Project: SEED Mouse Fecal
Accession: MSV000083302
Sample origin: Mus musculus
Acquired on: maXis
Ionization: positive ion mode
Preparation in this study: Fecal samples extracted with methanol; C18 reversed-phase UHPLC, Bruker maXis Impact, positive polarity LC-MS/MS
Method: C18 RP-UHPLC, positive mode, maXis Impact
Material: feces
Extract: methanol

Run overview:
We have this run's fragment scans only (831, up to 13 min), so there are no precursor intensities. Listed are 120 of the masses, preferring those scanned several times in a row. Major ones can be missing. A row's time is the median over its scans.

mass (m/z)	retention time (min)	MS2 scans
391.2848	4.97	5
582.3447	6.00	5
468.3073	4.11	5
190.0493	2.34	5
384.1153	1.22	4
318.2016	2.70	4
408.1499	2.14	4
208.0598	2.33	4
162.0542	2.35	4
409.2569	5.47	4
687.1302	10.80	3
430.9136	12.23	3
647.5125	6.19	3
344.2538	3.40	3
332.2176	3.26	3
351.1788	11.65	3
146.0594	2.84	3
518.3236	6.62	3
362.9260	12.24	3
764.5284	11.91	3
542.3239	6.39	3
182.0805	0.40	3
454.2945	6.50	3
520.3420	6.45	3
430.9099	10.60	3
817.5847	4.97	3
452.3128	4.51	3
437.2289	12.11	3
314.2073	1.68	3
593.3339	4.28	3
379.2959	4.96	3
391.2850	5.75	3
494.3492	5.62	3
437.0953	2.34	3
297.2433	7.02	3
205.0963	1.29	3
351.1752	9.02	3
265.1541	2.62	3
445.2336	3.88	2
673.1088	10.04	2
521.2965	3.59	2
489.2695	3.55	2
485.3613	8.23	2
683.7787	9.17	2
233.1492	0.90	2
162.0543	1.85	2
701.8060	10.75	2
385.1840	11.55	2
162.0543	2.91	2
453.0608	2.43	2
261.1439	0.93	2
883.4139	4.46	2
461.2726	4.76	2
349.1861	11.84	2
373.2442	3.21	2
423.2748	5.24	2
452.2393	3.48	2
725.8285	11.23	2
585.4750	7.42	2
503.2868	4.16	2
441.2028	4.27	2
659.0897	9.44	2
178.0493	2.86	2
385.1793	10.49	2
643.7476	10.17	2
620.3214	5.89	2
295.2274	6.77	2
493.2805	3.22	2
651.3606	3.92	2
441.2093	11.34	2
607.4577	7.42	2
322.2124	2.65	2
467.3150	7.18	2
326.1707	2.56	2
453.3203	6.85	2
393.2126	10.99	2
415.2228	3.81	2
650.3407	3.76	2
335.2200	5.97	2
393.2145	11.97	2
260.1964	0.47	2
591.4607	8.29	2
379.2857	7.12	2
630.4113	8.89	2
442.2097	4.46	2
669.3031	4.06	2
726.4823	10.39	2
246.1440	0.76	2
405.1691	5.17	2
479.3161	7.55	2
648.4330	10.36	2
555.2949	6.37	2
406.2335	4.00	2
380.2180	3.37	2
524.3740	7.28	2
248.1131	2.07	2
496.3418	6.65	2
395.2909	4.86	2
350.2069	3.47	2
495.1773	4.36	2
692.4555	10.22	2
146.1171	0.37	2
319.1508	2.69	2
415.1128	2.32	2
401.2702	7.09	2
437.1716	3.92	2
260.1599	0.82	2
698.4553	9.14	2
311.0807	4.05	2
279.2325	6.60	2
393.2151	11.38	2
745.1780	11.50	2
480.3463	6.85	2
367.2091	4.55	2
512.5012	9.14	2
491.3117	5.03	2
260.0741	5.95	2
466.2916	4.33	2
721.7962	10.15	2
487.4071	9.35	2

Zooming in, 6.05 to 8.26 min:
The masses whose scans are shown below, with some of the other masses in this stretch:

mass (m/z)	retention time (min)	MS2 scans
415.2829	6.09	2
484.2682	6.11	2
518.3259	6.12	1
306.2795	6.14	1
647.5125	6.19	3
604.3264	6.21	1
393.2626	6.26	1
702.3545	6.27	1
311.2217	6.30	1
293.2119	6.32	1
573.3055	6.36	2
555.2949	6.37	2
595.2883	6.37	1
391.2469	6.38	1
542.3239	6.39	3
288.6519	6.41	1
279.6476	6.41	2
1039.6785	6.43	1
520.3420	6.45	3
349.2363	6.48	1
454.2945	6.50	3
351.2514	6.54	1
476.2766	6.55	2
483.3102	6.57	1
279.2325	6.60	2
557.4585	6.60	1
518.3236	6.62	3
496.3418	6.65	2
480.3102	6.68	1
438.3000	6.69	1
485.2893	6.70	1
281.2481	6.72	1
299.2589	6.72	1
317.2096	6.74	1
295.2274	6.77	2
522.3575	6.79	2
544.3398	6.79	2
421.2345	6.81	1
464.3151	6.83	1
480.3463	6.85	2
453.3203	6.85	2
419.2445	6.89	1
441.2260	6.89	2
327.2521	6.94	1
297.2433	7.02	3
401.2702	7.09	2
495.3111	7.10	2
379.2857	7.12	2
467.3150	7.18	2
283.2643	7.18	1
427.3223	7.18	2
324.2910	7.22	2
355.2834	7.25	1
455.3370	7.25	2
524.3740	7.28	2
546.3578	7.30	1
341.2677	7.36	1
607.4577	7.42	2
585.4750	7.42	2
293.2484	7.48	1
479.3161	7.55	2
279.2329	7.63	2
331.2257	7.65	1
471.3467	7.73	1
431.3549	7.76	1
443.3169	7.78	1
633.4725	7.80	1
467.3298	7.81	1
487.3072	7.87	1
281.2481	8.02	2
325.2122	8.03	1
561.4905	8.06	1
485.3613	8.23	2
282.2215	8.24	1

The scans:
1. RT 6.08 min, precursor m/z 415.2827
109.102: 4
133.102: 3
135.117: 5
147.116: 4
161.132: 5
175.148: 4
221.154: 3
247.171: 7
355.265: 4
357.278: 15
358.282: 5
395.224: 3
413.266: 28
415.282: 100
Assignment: The ion is C24H40NaO4+.
Peak formulas, by exact mass: m/z 415.282 C24H40NaO4+ (precursor) | m/z 355.265 C24H35O2+ | m/z 247.171 C16H23O2+ (C8H17NaO2 lost) | m/z 221.154 C14H21O2+ (C10H19NaO2 lost) | m/z 175.148 C13H19+ | m/z 161.132 C12H17+ | m/z 135.117 C10H15+ | m/z 133.102 C10H13+ | m/z 109.102 C8H13+

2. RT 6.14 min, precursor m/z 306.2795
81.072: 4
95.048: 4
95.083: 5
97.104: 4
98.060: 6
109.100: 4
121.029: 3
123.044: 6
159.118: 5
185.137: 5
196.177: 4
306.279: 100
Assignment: Ion formula probably C20H36NO+. This scan alone may not settle the call.

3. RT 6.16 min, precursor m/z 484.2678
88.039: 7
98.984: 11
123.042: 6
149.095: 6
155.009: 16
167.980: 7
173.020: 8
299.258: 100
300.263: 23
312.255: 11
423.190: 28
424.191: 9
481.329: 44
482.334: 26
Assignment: Likely the lipid LPS 15:0 (C21H42NO9P, [M+H]+).
Peak formulas, by exact mass: m/z 312.255 C18H34NO3+ (C3H9O6P lost) | m/z 299.258 C18H35O3+ (C3H8NO6P lost) | m/z 173.020 C3H10O6P+ | m/z 155.009 C3H8O5P+ | m/z 149.095 C10H13O+ | m/z 98.984 H4O4P+ | m/z 88.039 C3H6NO2+

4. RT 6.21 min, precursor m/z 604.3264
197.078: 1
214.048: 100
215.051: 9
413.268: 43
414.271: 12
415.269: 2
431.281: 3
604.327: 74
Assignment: Ion formula probably C34H47NNaO7+.
Structure candidates for C34H47NO7 [M+Na]+, most likely first: 0.23 CC(CCC(=O)O)C1CCC2C3C(O)CC4CC(OC(=O)CC5C(=O)Nc6ccccc65)CCC4(C)C3CC(O)C12C (in silico) | 0.77 none of these

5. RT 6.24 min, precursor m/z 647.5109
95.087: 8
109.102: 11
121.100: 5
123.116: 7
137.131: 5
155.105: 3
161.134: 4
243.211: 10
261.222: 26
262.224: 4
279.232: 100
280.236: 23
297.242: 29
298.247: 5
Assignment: Ion formula probably C36H71O9+.
Peak formulas, by exact mass: m/z 297.242 C18H33O3+ | m/z 279.232 C18H31O2+ | m/z 261.222 C18H29O+ | m/z 243.211 C18H27+ | m/z 137.131 C10H17+ | m/z 123.116 C9H15+ | m/z 121.100 C9H13+ | m/z 109.102 C8H13+

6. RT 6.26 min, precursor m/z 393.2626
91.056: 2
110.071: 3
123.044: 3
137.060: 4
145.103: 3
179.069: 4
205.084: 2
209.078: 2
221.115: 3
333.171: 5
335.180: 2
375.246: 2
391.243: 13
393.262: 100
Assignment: Ion formula probably C21H38NaO5+. This scan alone may not settle the call.

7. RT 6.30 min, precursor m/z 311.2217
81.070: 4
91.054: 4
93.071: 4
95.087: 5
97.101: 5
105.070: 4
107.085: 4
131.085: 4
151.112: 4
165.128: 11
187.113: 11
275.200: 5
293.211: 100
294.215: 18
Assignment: C18H31O4+; most likely C18H30O4 as [M+H]+. No structure assigned.
Peak formulas, by exact mass: m/z 293.211 C18H29O3+ (H2O lost) | m/z 275.200 C18H27O2+ (2 H2O lost) | m/z 165.128 C11H17O+ (C7H14O3 lost) | m/z 151.112 C10H15O+ (C8H16O3 lost) | m/z 107.085 C8H11+ | m/z 97.101 C7H13+ | m/z 95.087 C7H11+ | m/z 91.054 C7H7+ | m/z 81.070 C6H9+

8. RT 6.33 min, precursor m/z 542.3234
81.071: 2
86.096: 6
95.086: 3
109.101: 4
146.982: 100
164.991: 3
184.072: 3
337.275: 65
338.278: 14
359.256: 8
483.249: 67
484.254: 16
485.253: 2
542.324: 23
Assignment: C26H50NNaO7P+; most likely C26H50NO7P as [M+Na]+. No structure assigned.
Peak formulas, by exact mass: m/z 542.324 C26H50NNaO7P+ (precursor) | m/z 483.249 C23H41NaO7P+ (C3H9N lost) | m/z 337.275 C21H37O3+ | m/z 146.982 C2H5NaO4P+ | m/z 109.101 C8H13+ | m/z 86.096 C5H12N+

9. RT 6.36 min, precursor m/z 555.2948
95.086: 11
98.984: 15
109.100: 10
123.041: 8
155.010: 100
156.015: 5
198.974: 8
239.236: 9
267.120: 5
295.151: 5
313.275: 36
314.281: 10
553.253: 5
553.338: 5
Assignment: A weak lead: LPI 16:0, C25H49O12P, [M+H-H2O]+.
Peak formulas, by exact mass: m/z 313.275 C19H37O3+ | m/z 295.151 C16H23O5+ | m/z 267.120 C14H19O5+ | m/z 239.236 C16H31O+ | m/z 155.010 C3H8O5P+ | m/z 109.100 C8H13+ | m/z 98.984 H4O4P+ | m/z 95.086 C7H11+

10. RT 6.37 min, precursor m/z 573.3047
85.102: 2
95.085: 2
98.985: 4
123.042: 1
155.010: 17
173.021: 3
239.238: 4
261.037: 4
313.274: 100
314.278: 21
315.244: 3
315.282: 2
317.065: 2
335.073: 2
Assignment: Likely the lipid LPI 16:0 (C25H49O12P, [M+H]+).
Peak formulas, by exact mass: m/z 313.274 C19H37O3+ | m/z 155.010 C3H8O5P+ | m/z 98.985 H4O4P+

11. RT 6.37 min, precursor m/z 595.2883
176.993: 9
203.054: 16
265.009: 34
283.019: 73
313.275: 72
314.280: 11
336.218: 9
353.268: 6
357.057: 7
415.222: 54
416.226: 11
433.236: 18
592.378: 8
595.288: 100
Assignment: Comes out with scan 10, and together they fit one molecule, C25H49O12P, as [M+H]+ there and [M+Na]+ here. Likely the lipid LPI 16:0 (C25H49O12P, [M+Na]+).
Peak formulas, by exact mass: m/z 595.288 C25H49NaO12P+ (precursor) | m/z 415.222 C19H37NaO6P+ (C6H12O6 lost) | m/z 313.275 C19H37O3+

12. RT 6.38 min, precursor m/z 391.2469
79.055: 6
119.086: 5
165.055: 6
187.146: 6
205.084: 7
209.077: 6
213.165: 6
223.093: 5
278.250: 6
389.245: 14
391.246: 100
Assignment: Ion formula probably C23H35O5+. This scan alone may not settle the call.

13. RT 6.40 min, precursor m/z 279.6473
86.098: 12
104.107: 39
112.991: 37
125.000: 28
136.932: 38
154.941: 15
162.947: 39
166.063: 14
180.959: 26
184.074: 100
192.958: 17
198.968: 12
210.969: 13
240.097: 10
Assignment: Not annotated.

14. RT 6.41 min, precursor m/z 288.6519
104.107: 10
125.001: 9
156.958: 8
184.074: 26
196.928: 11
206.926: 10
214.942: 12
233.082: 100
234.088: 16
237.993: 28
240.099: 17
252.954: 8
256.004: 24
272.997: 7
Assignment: No annotation.

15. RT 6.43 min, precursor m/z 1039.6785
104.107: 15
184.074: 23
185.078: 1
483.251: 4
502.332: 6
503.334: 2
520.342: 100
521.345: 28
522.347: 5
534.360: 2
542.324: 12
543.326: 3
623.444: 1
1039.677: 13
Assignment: Appears at about the same time as scan 8, and the two masses fit one molecule, C26H50NO7P, as [M+Na]+ there and [2M+H]+ here. That would make the ion C52H101N2O14P2+.

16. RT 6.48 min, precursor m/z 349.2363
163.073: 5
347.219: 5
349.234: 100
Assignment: Ion formula probably C21H33O4+. This scan alone may not settle the call.

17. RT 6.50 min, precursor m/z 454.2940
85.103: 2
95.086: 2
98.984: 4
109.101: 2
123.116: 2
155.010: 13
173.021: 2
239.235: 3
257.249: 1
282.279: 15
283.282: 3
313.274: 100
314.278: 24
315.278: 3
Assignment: Lipid: LPE 16:0 (C21H44NO7P, [M+H]+). Branching and the place of the chain on the backbone are not determined.
Peak formulas, by exact mass: m/z 313.274 C19H37O3+ (C2H8NO4P lost) | m/z 282.279 C18H36NO+ (C3H9O6P lost) | m/z 155.010 C3H8O5P+ | m/z 98.984 H4O4P+

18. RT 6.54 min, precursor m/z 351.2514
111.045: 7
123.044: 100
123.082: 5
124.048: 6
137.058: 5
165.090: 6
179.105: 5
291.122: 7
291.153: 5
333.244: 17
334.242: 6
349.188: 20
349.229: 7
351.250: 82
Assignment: C21H35O4+; most likely C21H34O4 as [M+H]+. No structure assigned. This scan alone may not settle the call.
Peak formulas, by exact mass: m/z 351.250 C21H35O4+ (precursor) | m/z 333.244 C21H33O3+ (H2O lost) | m/z 179.105 C11H15O2+ (C10H20O2 lost) | m/z 165.090 C10H13O2+ (C11H22O2 lost) | m/z 137.058 C8H9O2+ | m/z 123.044 C7H7O2+ | m/z 111.045 C6H7O2+

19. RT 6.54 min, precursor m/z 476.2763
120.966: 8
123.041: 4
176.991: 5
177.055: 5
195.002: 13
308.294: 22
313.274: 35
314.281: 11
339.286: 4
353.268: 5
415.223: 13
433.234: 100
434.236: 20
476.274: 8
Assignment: Appears at about the same time as scan 17, and the two masses fit one molecule, C21H44NO7P, as [M+H]+ there and [M+Na]+ here. Tentative: LPE 16:0 (C21H44NO7P, [M+Na]+). Branching and the place of the chain on the backbone are not determined. Compound class: lysophosphatidylethanolamine.
Peak formulas, by exact mass: m/z 476.274 C21H44NNaO7P+ (precursor) | m/z 433.234 C19H39NaO7P+ (C2H5N lost) | m/z 415.223 C19H37NaO6P+ (C2H7NO lost) | m/z 353.268 C19H38NaO4+ (C2H6NO3P lost) | m/z 313.274 C19H37O3+ (C2H7NNaO4P lost) | m/z 195.002 C3H9NaO6P+ | m/z 176.991 C3H7NaO5P+

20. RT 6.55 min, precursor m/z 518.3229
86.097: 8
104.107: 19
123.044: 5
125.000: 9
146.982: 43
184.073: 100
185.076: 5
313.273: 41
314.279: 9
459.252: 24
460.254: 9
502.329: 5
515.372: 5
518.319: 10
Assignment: The ion is C24H50NNaO7P+. Class: Glycerophospholipids.
Peak formulas, by exact mass: m/z 518.319 C24H50NNaO7P+ (precursor) | m/z 459.252 C21H41NaO7P+ (C3H9N lost) | m/z 313.273 C19H37O3+ | m/z 146.982 C2H5NaO4P+ | m/z 123.044 C7H7O2+ | m/z 104.107 C5H14NO+ | m/z 86.097 C5H12N+

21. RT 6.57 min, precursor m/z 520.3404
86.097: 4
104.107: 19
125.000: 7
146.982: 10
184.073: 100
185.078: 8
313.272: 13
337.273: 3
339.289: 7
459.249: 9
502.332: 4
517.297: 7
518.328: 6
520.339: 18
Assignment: This mass peaks at the same time as that of scan 8, and together they fit one molecule, C26H50NO7P, as [M+Na]+ there and [M+H]+ here. A weak lead: LPC 18:2, C26H50NO7P, [M+H]+.
Peak formulas, by exact mass: m/z 520.339 C26H51NO7P+ (precursor) | m/z 502.332 C26H49NO6P+ (H2O lost) | m/z 339.289 C21H39O3+ (C5H12NO4P lost) | m/z 313.272 C19H37O3+ | m/z 184.073 C5H15NO4P+ | m/z 125.000 C2H6O4P+ | m/z 104.107 C5H14NO+ | m/z 86.097 C5H12N+

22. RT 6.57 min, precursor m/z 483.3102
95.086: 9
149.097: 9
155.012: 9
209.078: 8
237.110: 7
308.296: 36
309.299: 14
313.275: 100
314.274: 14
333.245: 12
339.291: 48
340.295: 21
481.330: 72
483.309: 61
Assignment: C28H44NaO5+; most likely C28H44O5 as [M+Na]+. No structure assigned. Class: Prenol lipids. This ion alone may not settle the call.
Peak formulas, by exact mass: m/z 483.309 C28H44NaO5+ (precursor) | m/z 339.291 C21H39O3+ (C7H5NaO2 lost) | m/z 333.245 C21H33O3+ (C7H11NaO2 lost) | m/z 313.275 C19H37O3+ (C9H7NaO2 lost) | m/z 209.078 C9H14NaO4+ | m/z 149.097 C10H13O+ | m/z 95.086 C7H11+

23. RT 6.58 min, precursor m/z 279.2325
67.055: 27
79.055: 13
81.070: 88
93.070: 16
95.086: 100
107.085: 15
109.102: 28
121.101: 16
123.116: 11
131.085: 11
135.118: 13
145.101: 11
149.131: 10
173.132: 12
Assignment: [M+H]+ of FA 18:3, C18H30O2; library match, given at the level the spectrum supports. The chain is known only by its carbons and double bonds. Class: fatty acid.
Peak formulas, by exact mass: m/z 149.131 C11H17+ (C7H14O2 lost) | m/z 145.101 C11H13+ | m/z 135.118 C10H15+ (C8H16O2 lost) | m/z 131.085 C10H11+ | m/z 123.116 C9H15+ (C9H16O2 lost) | m/z 121.101 C9H13+ (C9H18O2 lost) | m/z 109.102 C8H13+ (C10H18O2 lost) | m/z 107.085 C8H11+ (C10H20O2 lost) | m/z 95.086 C7H11+ (C11H20O2 lost) | m/z 93.070 C7H9+ (C11H22O2 lost) | m/z 81.070 C6H9+ (C12H22O2 lost) | m/z 79.055 C6H7+ | m/z 67.055 C5H7+

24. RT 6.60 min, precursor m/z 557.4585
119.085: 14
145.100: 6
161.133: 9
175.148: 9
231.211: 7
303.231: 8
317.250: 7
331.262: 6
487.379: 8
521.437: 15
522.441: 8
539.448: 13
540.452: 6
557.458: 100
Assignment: Appears at about the same time as scan 23, and the two masses fit one molecule, C18H30O2, as [M+H]+ there and [2M+H]+ here. The ion is then C36H61O4+.
Peak formulas, by exact mass: m/z 557.458 C36H61O4+ (precursor) | m/z 539.448 C36H59O3+ (H2O lost) | m/z 521.437 C36H57O2+ (2 H2O lost) | m/z 487.379 C31H51O4+ (C5H10 lost) | m/z 331.262 C22H35O2+ | m/z 317.250 C21H33O2+ | m/z 303.231 C20H31O2+ | m/z 231.211 C17H27+ | m/z 175.148 C13H19+ | m/z 161.133 C12H17+ | m/z 145.100 C11H13+ | m/z 119.085 C9H11+

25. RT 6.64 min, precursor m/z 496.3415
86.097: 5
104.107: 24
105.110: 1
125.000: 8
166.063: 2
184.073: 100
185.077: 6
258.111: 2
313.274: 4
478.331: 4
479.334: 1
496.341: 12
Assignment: Level 3: LPC 16:0 | C24H50NO7P | [M+H]+.
Peak formulas, by exact mass: m/z 496.341 C24H51NO7P+ (precursor) | m/z 478.331 C24H49NO6P+ (H2O lost) | m/z 313.274 C19H37O3+ (C5H14NO4P lost) | m/z 184.073 C5H15NO4P+ | m/z 125.000 C2H6O4P+ | m/z 104.107 C5H14NO+ | m/z 86.097 C5H12N+

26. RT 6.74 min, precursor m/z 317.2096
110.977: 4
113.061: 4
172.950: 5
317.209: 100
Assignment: Ion formula probably C18H30NaO3+. This scan alone may not settle the call.

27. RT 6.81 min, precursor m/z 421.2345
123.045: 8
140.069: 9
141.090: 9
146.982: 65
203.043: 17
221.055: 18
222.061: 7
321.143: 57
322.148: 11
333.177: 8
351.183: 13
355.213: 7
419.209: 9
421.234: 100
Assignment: Level 3: C18H39O7P | [M+Na]+ | Tri(butoxyethyl)phosphate or isomer | CCCCOCCOP(=O)(OCCOCCCC)OCCOCCCC.
Peak formulas, by exact mass: m/z 421.234 C18H39NaO7P+ (precursor) | m/z 321.143 C12H27NaO6P+ (C6H12O lost) | m/z 203.043 C6H13NaO4P+ | m/z 146.982 C2H5NaO4P+

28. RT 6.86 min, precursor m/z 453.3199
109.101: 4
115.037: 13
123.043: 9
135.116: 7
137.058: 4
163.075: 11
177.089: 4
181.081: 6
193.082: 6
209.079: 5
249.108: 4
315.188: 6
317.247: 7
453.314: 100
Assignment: Ion formula probably C24H46NaO6+. This scan alone may not settle the call.
Peak formulas, by exact mass: m/z 453.314 C24H46NaO6+ (precursor) | m/z 209.079 C9H14NaO4+ | m/z 193.082 C9H14NaO3+ | m/z 163.075 C10H11O2+ | m/z 135.116 C10H15+ | m/z 115.037 C3H8NaO3+ | m/z 109.101 C8H13+
Structure candidates for C24H46O6 [M+Na]+, most likely first: 0.20 Sorbitan stearate, CCCCCCCCCCCCCCCCCC(=O)OCC(O)C1OCC(O)C1O | 0.80 none of these

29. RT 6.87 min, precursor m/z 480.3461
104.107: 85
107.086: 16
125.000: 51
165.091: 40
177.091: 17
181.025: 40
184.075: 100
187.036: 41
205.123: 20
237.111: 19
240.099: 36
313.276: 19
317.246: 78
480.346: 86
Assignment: The ion is C24H51NO6P+. Class: Glycerophospholipids.
Peak formulas, by exact mass: m/z 480.346 C24H51NO6P+ (precursor) | m/z 317.246 C21H33O2+ | m/z 313.276 C19H37O3+ (C5H14NO3P lost) | m/z 240.099 C8H19NO5P+ | m/z 205.123 C13H17O2+ | m/z 187.036 C4H12O6P+ | m/z 181.025 C5H10O5P+ | m/z 177.091 C11H13O2+ | m/z 165.091 C10H13O2+ | m/z 125.000 C2H6O4P+ | m/z 107.086 C8H11+ | m/z 104.107 C5H14NO+

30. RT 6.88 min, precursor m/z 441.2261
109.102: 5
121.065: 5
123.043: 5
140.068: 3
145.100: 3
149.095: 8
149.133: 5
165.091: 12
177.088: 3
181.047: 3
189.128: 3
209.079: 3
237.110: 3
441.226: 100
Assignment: Ion formula probably C24H34NaO6+. This scan alone may not settle the call.
Peak formulas, by exact mass: m/z 441.226 C24H34NaO6+ (precursor) | m/z 189.128 C13H17O+ | m/z 181.047 C7H10NaO4+ | m/z 177.088 C9H14NaO2+ | m/z 165.091 C10H13O2+ | m/z 149.133 C11H17+ | m/z 121.065 C8H9O+ | m/z 109.102 C8H13+

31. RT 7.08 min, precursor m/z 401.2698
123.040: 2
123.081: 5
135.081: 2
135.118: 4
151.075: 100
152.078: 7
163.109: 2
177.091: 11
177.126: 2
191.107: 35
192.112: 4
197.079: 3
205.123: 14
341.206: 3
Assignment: Tentatively 11'-carboxy-gamma-tocotrienol, CC(=CCCC1(C)CCc2cc(O)c(C)c(C)c2O1)CCC=C(C)CCC(=O)O (C25H36O4, [M+H]+). Class: Prenol lipids.
Peak formulas, by exact mass: m/z 205.123 C13H17O2+ (C12H20O2 lost) | m/z 191.107 C12H15O2+ | m/z 177.091 C11H13O2+ | m/z 151.075 C9H11O2+ | m/z 123.081 C8H11O+
Structure candidates for C25H36O4 [M+H]+, most likely first: 0.56 11'-carboxy-gamma-tocotrienol, CC(=CCCC1(C)CCc2cc(O)c(C)c(C)c2O1)CCC=C(C)CCC(=O)O | 0.44 none of these

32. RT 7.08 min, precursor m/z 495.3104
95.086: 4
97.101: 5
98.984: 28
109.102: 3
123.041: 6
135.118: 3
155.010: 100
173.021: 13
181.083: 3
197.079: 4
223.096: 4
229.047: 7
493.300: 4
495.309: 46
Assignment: C24H48O8P+; most likely C24H47O8P as [M+H]+. No structure assigned.
Peak formulas, by exact mass: m/z 495.309 C24H48O8P+ (precursor) | m/z 173.021 C3H10O6P+ | m/z 155.010 C3H8O5P+ | m/z 98.984 H4O4P+ | m/z 97.101 C7H13+

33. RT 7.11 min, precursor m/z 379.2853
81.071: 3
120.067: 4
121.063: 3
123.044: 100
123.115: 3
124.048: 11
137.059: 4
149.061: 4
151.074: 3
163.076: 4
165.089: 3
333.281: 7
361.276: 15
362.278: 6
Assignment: The ion is C23H39O4+.
Peak formulas, by exact mass: m/z 361.276 C23H37O3+ (H2O lost) | m/z 333.281 C22H37O2+ (CH2O2 lost) | m/z 163.076 C10H11O2+ | m/z 123.044 C7H7O2+

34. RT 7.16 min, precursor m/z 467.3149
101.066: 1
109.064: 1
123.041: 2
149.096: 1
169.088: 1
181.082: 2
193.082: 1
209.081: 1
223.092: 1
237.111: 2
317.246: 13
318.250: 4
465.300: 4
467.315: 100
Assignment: C28H44NaO4+; most likely C28H44O4 as [M+Na]+. No structure assigned. Class: Prenol lipids. This ion alone may not settle the call.
Peak formulas, by exact mass: m/z 467.315 C28H44NaO4+ (precursor) | m/z 223.092 C10H16NaO4+ | m/z 209.081 C11H13O4+ | m/z 193.082 C9H14NaO3+ | m/z 181.082 C8H14NaO3+ | m/z 149.096 C10H13O+ | m/z 123.041 C5H8NaO2+ | m/z 109.064 C7H9O+

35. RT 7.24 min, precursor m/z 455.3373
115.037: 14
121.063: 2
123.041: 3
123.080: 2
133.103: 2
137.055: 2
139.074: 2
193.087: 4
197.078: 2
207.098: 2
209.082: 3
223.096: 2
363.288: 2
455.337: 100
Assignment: Ion formula probably C24H48NaO6+. This scan alone may not settle the call.
Peak formulas, by exact mass: m/z 455.337 C24H48NaO6+ (precursor) | m/z 197.078 C8H14NaO4+ | m/z 133.103 C10H13+ | m/z 123.041 C5H8NaO2+ | m/z 115.037 C3H8NaO3+

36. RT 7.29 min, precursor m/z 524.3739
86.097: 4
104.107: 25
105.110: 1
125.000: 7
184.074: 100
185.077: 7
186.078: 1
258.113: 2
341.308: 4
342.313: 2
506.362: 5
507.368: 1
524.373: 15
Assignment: lysophosphatidylcholine; LPC 18:0; C26H54NO7P; [M+H]+.
Peak formulas, by exact mass: m/z 524.373 C26H55NO7P+ (precursor) | m/z 506.362 C26H53NO6P+ (H2O lost) | m/z 184.074 C5H15NO4P+ | m/z 125.000 C2H6O4P+ | m/z 104.107 C5H14NO+ | m/z 86.097 C5H12N+

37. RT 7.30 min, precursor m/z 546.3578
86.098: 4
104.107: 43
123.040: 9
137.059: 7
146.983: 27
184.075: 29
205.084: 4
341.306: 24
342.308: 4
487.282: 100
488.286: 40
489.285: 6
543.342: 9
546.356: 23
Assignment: Appears at about the same time as scan 36, and together they fit one molecule, C26H54NO7P, as [M+H]+ there and [M+Na]+ here. A weak lead: LPC 18:0, C26H54NO7P, [M+Na]+.
Peak formulas, by exact mass: m/z 546.356 C26H54NNaO7P+ (precursor) | m/z 487.282 C23H45NaO7P+ (C3H9N lost) | m/z 341.306 C21H41O3+ | m/z 184.075 C12H10NO+ | m/z 137.059 C8H9O2+ | m/z 104.107 C5H14NO+ | m/z 86.098 C5H12N+

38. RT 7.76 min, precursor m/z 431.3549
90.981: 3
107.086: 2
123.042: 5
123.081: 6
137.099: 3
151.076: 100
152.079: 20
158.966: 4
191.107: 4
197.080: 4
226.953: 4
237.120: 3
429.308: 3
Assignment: C28H47O3+; most likely C28H46O3 as [M+H]+. No structure assigned. This scan alone may not settle the call.
Peak formulas, by exact mass: m/z 191.107 C12H15O2+ | m/z 151.076 C9H11O2+ | m/z 123.081 C8H11O+
Structure candidates for C28H46O3 [M+H]+, most likely first: 0.07 Cc1c(O)cc2c(c1C)OC(C)(C(=O)CCC(C)CCCC(C)CCCC(C)C)CC2 (in silico) | 0.04 Cc1c(O)cc2c(c1C)OC(C)(CCCC(C)CCCC(C)CCCC(C)C)CC2=O | 0.89 none of these

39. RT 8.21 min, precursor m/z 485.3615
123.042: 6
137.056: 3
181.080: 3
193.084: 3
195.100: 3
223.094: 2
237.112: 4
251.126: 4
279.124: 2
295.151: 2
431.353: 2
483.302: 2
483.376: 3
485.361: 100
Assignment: C29H50NaO4+; most likely C29H50O4 as [M+Na]+. No structure assigned. Class: Prenol lipids. This ion alone may not settle the call.
Peak formulas, by exact mass: m/z 485.361 C29H50NaO4+ (precursor) | m/z 193.084 C9H14NaO3+ | m/z 137.056 C6H10NaO2+ | m/z 123.042 C5H8NaO2+

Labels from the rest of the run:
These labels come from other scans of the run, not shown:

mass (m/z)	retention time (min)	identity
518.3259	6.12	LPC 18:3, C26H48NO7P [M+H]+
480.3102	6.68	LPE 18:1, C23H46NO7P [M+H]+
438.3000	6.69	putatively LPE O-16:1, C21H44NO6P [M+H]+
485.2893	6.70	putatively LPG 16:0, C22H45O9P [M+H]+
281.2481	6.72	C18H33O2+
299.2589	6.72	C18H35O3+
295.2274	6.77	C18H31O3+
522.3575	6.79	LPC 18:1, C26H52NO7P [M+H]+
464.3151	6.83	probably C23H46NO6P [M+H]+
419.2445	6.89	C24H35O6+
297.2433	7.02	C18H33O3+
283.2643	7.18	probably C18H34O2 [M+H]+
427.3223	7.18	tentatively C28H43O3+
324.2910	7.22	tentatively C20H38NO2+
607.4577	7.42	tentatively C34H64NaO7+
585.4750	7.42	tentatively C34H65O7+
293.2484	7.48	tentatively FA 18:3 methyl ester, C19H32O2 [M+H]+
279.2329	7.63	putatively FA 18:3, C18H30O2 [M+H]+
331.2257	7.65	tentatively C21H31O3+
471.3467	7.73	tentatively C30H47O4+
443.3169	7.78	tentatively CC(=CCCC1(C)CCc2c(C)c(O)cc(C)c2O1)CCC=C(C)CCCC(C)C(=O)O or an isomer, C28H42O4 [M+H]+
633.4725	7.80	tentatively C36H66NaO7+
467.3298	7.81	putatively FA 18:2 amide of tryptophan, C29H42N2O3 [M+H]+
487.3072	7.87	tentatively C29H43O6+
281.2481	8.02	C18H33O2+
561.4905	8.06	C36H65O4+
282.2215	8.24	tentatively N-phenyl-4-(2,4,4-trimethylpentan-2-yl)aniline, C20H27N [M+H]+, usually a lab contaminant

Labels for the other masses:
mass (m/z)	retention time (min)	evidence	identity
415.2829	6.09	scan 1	C24H40NaO4+
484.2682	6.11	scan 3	likely LPS 15:0, C21H42NO9P [M+H]+
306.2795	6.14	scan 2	tentatively C20H36NO+
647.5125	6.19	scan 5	tentatively C36H71O9+
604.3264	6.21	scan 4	tentatively C34H47NNaO7+
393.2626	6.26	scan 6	tentatively C21H38NaO5+
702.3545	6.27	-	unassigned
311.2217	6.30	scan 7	probably C18H30O4 [M+H]+
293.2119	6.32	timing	probably [M+H-H2O]+ of the molecule that gives 311.2217 (C18H30O4)
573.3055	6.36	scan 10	likely LPI 16:0, C25H49O12P [M+H]+
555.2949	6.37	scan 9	tentatively LPI 16:0, C25H49O12P [M+H-H2O]+
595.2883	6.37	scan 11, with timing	probably [M+Na]+ of the molecule that gives 573.3055 (likely LPI 16:0)
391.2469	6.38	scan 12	tentatively C23H35O5+
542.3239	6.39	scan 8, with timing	probably [M+Na]+ of the molecule that gives 520.3420 (tentatively LPC 18:2)
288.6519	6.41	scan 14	unassigned
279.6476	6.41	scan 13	unassigned
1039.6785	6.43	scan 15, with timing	probably [2M+H]+ of the molecule that gives 520.3420 (tentatively LPC 18:2)
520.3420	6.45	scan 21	tentatively LPC 18:2, C26H50NO7P [M+H]+
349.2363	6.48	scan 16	tentatively C21H33O4+
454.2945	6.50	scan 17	LPE 16:0, C21H44NO7P [M+H]+
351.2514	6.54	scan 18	probably C21H34O4 [M+H]+
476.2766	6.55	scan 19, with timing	probably [M+Na]+ of the molecule that gives 454.2945 (LPE 16:0)
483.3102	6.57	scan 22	probably C28H44O5 [M+Na]+
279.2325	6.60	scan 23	putatively FA 18:3, C18H30O2 [M+H]+
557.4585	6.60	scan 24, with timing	probably [2M+H]+ of the molecule that gives 279.2325 (putatively FA 18:3)
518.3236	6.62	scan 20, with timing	probably [M+Na]+ of the molecule that gives 496.3418 (LPC 16:0)
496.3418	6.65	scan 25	LPC 16:0, C24H50NO7P [M+H]+
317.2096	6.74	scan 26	tentatively C18H30NaO3+
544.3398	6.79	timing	probably [M+Na]+ of the molecule that gives 522.3575 (LPC 18:1)
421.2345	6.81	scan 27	tentatively Tri(butoxyethyl)phosphate or an isomer, C18H39O7P [M+Na]+, usually a lab contaminant
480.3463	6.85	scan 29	C24H51NO6P+
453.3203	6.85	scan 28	tentatively C24H46NaO6+
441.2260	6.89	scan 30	tentatively C24H34NaO6+
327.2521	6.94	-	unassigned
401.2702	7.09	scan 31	tentatively 11'-carboxy-gamma-tocotrienol, C25H36O4 [M+H]+
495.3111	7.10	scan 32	probably C24H47O8P [M+H]+
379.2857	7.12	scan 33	C23H39O4+
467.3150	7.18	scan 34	probably C28H44O4 [M+Na]+
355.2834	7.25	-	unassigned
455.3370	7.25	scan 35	tentatively C24H48NaO6+
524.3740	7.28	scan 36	LPC 18:0, C26H54NO7P [M+H]+
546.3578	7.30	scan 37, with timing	probably [M+Na]+ of the molecule that gives 524.3740 (LPC 18:0)
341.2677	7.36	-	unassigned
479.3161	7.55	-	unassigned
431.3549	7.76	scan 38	probably C28H46O3 [M+H]+
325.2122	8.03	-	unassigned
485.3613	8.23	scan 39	probably C29H50O4 [M+Na]+

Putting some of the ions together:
- At 6.30 min, 2 masses probably come from one molecule, C18H30O4: 311.2217 [M+H]+ and 293.2119 [M+H-H2O]+.
- At 6.36 min, 2 masses probably come from one molecule, likely LPI 16:0 (C25H49O12P): 573.3055 [M+H]+ and 595.2883 [M+Na]+.
- At 6.45 min, 3 masses probably come from one molecule, tentatively LPC 18:2 (C26H50NO7P): 520.3420 [M+H]+, 542.3239 [M+Na]+ and 1039.6785 [2M+H]+.
- At 6.50 min, 2 masses probably come from one molecule, LPE 16:0 (C21H44NO7P): 454.2945 [M+H]+ and 476.2766 [M+Na]+.
- At 6.60 min, 2 masses probably come from one molecule, putatively FA 18:3 (C18H30O2): 279.2325 [M+H]+ and 557.4585 [2M+H]+.
- At 6.65 min, 2 masses probably come from one molecule, LPC 16:0 (C24H50NO7P): 496.3418 [M+H]+ and 518.3236 [M+Na]+.
- At 6.79 min, 2 masses probably come from one molecule, LPC 18:1 (C26H52NO7P): 522.3575 [M+H]+ and 544.3398 [M+Na]+.
- At 7.28 min, 2 masses probably come from one molecule, LPC 18:0 (C26H54NO7P): 524.3740 [M+H]+ and 546.3578 [M+Na]+.